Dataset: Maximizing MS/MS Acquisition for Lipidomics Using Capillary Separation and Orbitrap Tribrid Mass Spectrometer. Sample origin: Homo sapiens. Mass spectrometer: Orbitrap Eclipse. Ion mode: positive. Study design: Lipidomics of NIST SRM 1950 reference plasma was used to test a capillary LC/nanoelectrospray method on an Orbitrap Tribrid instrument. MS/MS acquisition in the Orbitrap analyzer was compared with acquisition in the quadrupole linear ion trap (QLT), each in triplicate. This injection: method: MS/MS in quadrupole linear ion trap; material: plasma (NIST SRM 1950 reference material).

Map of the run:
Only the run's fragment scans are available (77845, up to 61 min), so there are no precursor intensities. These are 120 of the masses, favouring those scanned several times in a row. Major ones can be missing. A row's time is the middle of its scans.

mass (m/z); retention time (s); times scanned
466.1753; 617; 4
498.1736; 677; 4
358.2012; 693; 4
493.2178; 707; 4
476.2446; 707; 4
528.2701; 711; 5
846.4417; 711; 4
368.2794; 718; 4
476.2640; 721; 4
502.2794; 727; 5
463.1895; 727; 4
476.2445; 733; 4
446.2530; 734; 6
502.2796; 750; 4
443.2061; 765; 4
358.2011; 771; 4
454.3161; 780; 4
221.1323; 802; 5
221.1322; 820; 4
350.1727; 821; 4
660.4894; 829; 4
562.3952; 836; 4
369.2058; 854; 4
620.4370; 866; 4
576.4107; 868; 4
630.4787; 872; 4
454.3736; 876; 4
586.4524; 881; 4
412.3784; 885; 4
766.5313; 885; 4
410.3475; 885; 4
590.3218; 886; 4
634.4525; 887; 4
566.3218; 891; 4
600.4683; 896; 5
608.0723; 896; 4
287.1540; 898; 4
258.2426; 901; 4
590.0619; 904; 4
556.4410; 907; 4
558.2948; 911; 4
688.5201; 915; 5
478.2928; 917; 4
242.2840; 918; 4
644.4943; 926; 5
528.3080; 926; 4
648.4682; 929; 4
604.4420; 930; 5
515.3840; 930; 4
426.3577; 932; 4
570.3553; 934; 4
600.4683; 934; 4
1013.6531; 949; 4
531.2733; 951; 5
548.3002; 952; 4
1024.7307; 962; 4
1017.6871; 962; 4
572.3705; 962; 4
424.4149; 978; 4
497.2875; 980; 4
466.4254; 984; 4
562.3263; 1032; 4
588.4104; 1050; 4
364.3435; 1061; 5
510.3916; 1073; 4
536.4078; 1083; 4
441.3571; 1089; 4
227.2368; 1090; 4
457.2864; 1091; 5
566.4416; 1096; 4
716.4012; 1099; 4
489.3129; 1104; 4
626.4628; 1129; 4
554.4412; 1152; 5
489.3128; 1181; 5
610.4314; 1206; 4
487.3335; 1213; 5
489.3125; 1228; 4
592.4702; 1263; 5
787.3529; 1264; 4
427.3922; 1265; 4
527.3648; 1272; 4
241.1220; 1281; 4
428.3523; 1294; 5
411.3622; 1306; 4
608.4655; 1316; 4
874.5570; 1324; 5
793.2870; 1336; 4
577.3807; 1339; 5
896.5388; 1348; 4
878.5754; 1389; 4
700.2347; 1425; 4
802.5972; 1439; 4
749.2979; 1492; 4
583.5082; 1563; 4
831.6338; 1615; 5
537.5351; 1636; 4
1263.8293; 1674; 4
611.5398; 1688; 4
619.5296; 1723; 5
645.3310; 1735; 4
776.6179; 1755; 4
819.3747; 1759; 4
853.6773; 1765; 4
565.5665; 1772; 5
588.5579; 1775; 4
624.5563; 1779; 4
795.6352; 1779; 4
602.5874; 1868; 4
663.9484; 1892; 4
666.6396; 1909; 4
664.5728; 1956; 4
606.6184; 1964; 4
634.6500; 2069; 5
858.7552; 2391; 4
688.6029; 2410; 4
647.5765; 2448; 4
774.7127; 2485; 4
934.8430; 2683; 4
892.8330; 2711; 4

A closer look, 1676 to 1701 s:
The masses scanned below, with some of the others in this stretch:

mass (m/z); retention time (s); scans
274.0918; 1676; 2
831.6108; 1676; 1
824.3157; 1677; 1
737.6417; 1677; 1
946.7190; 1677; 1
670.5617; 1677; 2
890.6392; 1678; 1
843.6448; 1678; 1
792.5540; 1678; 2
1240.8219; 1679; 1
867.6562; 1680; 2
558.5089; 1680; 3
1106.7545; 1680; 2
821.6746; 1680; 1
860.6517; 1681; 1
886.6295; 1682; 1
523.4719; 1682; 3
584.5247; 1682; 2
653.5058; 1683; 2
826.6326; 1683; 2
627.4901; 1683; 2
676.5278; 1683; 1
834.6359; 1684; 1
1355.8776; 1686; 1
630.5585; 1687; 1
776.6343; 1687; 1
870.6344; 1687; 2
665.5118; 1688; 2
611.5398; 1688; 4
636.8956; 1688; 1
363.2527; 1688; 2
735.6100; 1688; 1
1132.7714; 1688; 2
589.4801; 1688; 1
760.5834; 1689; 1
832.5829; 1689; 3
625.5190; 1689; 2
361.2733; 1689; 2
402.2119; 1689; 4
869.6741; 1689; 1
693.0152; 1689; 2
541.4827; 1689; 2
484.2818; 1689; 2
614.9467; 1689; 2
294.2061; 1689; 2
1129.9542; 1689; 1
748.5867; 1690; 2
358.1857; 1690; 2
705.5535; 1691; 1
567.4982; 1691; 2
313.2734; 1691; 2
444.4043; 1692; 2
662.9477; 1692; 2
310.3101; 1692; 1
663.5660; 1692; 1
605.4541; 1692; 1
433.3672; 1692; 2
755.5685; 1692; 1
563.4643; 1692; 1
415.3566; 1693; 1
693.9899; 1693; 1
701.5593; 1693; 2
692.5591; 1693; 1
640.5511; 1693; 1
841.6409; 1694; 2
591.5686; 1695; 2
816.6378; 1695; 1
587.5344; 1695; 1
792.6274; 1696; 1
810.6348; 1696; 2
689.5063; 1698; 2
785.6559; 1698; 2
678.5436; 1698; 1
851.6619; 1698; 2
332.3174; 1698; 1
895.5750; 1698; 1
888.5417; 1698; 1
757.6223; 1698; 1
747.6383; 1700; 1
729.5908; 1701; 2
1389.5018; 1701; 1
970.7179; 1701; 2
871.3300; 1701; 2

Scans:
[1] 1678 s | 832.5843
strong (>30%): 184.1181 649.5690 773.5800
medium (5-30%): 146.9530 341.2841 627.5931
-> Tentatively the lipid PC 40:7 (C48H82NO8P, [M+H]+).
Fragment ions: 341.2841 C24H37O+; 773.5800 C47H82O6P+ (loss of CHNO2)

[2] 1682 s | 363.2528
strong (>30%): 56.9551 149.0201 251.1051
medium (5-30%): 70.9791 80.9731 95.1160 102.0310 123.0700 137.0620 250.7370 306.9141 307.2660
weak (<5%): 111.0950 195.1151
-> Ion formula probably C22H35O4+. Some main peaks are unassigned, so the spectrum may be mixed.

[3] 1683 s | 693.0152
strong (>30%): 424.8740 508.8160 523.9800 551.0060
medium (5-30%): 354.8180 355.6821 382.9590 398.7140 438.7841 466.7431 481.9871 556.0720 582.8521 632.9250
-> Reads as inorganic or metal-containing ion.

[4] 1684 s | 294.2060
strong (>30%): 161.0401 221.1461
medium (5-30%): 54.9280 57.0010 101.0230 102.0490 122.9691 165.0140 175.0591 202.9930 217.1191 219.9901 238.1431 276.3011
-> Ion formula probably C17H28NO3+. A better scan would help confirm this. Some main peaks are unassigned, so the spectrum may be mixed.

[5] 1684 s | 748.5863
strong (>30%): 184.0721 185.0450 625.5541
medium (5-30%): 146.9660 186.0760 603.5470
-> Lipid: PC 33:0 (C41H82NO8P, [M+H]+).
Fragment ions: 184.0721 C5H15NO4P+; 603.5470 C36H76O4P+ (loss of C5H7NO4)

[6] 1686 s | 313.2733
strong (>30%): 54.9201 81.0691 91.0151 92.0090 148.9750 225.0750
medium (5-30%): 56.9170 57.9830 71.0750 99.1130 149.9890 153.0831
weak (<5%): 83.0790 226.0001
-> Ion formula probably C19H37O3+. Possibly formed in the source. Some main peaks are unassigned, so the spectrum may be mixed.

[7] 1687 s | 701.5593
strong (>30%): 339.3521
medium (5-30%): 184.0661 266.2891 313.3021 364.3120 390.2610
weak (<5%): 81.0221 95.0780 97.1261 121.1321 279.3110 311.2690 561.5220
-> Ion formula probably C39H78N2O6P+.

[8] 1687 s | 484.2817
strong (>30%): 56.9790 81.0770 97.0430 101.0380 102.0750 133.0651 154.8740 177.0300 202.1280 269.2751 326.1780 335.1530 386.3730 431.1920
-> Unassigned.

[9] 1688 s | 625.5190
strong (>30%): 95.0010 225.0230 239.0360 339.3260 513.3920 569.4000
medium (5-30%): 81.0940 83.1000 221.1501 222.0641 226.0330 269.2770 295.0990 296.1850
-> Not annotated.

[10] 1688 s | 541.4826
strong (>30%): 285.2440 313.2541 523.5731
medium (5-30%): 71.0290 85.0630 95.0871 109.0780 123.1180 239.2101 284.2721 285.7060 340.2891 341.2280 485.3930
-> Ion formula probably C33H65O5+. Some main peaks are unassigned, so the spectrum may be mixed.

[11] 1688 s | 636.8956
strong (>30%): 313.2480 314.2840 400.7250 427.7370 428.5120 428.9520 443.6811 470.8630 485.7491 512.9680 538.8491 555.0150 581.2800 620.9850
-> Reads as inorganic or metal-containing ion.

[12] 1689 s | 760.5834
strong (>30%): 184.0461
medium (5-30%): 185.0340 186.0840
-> The ion is C42H83NO8P+. A better scan would help confirm this.

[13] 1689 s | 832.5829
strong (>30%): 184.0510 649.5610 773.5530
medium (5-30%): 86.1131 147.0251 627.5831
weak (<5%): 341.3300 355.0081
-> The ion is C46H84NNaO8P+. A better scan would help confirm this.

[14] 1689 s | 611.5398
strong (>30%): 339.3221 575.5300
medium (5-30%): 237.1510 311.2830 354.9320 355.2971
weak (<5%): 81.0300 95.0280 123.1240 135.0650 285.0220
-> Ion formula probably C41H71O3+. A better scan would help confirm this. Some main peaks are unassigned, so the spectrum may be mixed.

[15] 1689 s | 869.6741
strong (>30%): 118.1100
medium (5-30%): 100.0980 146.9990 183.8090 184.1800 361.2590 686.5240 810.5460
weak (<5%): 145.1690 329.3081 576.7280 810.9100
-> Tentatively the lipid PE 44:4 (C49H90NO8P, [M+NH4]+).

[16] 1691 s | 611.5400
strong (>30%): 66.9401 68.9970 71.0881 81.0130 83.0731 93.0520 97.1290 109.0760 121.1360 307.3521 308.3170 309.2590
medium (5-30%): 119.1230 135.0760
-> Ion formula probably C41H71O3+. A better scan would help confirm this. Some main peaks are unassigned, so the spectrum may be mixed.

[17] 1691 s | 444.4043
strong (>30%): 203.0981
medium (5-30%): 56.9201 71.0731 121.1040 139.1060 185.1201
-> The ion is C26H54NO4+. A better scan would help confirm this. Some main peaks are unassigned, so the spectrum may be mixed.

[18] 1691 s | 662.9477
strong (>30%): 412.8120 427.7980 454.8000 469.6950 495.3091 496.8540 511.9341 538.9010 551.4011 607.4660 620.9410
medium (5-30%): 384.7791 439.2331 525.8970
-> Reads as inorganic or metal-containing ion.

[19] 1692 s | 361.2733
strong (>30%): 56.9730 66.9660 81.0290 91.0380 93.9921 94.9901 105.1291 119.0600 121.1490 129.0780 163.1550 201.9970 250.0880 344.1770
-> Not annotated.

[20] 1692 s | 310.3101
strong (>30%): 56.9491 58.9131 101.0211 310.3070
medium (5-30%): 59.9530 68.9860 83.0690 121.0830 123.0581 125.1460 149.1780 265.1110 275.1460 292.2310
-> No confident match or formula.

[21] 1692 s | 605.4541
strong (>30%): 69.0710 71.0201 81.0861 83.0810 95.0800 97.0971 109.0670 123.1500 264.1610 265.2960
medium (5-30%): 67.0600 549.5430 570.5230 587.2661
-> Ion formula probably C33H66O7P+.

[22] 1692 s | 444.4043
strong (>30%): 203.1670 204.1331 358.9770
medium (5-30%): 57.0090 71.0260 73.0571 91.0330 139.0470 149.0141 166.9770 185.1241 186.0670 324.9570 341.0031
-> Ion formula probably C26H54NO4+. Some main peaks are unassigned, so the spectrum may be mixed.

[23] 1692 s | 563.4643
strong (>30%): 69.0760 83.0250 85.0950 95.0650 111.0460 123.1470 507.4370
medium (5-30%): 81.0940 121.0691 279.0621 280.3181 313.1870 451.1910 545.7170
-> Ion formula probably C33H64NaO5+. Another ion of the same compound would help confirm this.

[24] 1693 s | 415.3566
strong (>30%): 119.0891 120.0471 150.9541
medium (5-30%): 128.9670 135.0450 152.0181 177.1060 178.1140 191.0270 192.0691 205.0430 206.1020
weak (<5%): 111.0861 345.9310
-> The ion is C28H47O2+. A better scan would help confirm this. Some main peaks are unassigned, so the spectrum may be mixed.

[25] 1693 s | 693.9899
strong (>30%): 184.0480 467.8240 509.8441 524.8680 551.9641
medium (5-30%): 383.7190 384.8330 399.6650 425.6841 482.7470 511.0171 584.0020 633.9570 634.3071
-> Reads as inorganic or metal-containing ion.

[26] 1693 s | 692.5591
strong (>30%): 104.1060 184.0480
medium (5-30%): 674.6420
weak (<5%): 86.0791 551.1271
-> Likely the lipid PC O-30:0 (C38H78NO7P, [M+H]+).
Fragment ions: 104.1060 C5H14NO+

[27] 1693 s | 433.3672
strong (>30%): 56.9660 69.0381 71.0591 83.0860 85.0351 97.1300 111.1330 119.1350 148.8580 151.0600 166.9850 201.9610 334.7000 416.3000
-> Unassigned.

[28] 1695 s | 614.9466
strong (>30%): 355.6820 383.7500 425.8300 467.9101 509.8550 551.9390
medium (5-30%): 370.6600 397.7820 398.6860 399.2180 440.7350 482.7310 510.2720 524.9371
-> Reads as inorganic or metal-containing ion.

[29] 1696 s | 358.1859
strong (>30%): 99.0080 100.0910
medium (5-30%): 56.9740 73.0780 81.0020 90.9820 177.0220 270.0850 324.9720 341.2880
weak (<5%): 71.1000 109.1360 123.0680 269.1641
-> Ion formula probably C17H28NO7+.
Fragment ions: 99.0080 C4H3O3+

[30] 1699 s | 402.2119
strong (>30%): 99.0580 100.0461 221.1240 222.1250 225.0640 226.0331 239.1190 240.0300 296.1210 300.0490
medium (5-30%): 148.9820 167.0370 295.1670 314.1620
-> Reads as siloxane background ion. A better scan would help confirm this.

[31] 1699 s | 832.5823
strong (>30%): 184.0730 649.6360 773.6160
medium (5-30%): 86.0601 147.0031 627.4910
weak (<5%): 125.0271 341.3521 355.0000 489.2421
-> The ion is C46H84NNaO8P+. Class: Glycerophospholipids. A better scan would help confirm this.
Fragment ions: 86.0601 C4H8NO+

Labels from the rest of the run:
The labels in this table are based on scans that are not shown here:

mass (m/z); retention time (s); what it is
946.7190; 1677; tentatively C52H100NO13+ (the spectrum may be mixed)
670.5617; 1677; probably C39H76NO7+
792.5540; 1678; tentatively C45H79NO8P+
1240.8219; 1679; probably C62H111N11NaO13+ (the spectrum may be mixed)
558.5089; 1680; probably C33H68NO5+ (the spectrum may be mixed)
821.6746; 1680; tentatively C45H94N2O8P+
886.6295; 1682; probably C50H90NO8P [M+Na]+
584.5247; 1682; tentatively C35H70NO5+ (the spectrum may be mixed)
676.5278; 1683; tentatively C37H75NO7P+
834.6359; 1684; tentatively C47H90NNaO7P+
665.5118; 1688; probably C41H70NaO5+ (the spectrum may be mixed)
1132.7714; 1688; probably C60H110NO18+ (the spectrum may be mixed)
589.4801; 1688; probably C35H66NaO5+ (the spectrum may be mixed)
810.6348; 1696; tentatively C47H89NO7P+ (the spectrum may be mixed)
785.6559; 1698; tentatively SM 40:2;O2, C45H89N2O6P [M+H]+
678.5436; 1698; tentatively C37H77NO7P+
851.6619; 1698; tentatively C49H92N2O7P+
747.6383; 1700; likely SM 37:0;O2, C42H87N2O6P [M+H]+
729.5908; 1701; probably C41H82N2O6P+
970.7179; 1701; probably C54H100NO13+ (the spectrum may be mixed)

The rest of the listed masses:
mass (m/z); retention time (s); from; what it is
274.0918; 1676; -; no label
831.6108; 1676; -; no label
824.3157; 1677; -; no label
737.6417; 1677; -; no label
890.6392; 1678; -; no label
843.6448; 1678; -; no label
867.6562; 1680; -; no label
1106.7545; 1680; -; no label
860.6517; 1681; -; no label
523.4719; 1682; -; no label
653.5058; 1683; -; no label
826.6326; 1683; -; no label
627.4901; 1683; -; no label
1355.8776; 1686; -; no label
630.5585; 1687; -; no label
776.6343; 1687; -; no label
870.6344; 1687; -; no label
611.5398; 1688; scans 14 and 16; tentatively C41H71O3+ (the spectrum may be mixed)
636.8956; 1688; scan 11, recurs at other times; probably an inorganic or metal-containing ion (perhaps background, or a peak's tail)
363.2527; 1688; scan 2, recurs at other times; tentatively C22H35O4+ (the spectrum may be mixed) (perhaps background, or a peak's tail)
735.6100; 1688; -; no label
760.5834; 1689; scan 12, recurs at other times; probably C42H83NO8P+ (perhaps background, or a peak's tail)
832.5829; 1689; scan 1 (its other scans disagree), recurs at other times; tentatively PC 40:7, C48H82NO8P [M+H]+ (perhaps background, or a peak's tail)
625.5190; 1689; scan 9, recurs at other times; no label (perhaps background, or a peak's tail)
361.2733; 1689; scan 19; no label
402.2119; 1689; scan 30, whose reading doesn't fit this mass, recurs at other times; no label (perhaps background, or a peak's tail)
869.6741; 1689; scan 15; tentatively PE 44:4, C49H90NO8P [M+NH4]+
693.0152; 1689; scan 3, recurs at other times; probably an inorganic or metal-containing ion (perhaps background, or a peak's tail)
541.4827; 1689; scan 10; tentatively C33H65O5+ (the spectrum may be mixed)
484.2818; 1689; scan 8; no label
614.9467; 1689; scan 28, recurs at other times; probably an inorganic or metal-containing ion (perhaps background, or a peak's tail)
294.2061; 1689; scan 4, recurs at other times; tentatively C17H28NO3+ (the spectrum may be mixed) (perhaps background, or a peak's tail)
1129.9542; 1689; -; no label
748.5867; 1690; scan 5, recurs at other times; PC 33:0, C41H82NO8P [M+H]+ (perhaps background, or a peak's tail)
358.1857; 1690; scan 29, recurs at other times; tentatively C17H28NO7+ (perhaps background, or a peak's tail)
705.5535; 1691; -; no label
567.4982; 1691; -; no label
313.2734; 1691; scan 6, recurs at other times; tentatively C19H37O3+ (the spectrum may be mixed) (perhaps background, or a peak's tail)
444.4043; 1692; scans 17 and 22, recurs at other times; probably C26H54NO4+ (the spectrum may be mixed) (perhaps background, or a peak's tail)
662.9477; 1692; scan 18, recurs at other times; probably an inorganic or metal-containing ion (perhaps background, or a peak's tail)
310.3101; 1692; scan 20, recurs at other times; no label (perhaps background, or a peak's tail)
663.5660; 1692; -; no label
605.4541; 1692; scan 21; tentatively C33H66O7P+
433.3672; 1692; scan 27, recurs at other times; no label (perhaps background, or a peak's tail)
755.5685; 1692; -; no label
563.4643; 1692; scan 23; tentatively C33H64NaO5+
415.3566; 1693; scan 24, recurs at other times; probably C28H47O2+ (the spectrum may be mixed) (perhaps background, or a peak's tail)
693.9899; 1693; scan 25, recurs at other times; probably an inorganic or metal-containing ion (perhaps background, or a peak's tail)
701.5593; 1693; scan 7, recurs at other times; tentatively C39H78N2O6P+ (perhaps background, or a peak's tail)
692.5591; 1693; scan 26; likely PC O-30:0, C38H78NO7P [M+H]+
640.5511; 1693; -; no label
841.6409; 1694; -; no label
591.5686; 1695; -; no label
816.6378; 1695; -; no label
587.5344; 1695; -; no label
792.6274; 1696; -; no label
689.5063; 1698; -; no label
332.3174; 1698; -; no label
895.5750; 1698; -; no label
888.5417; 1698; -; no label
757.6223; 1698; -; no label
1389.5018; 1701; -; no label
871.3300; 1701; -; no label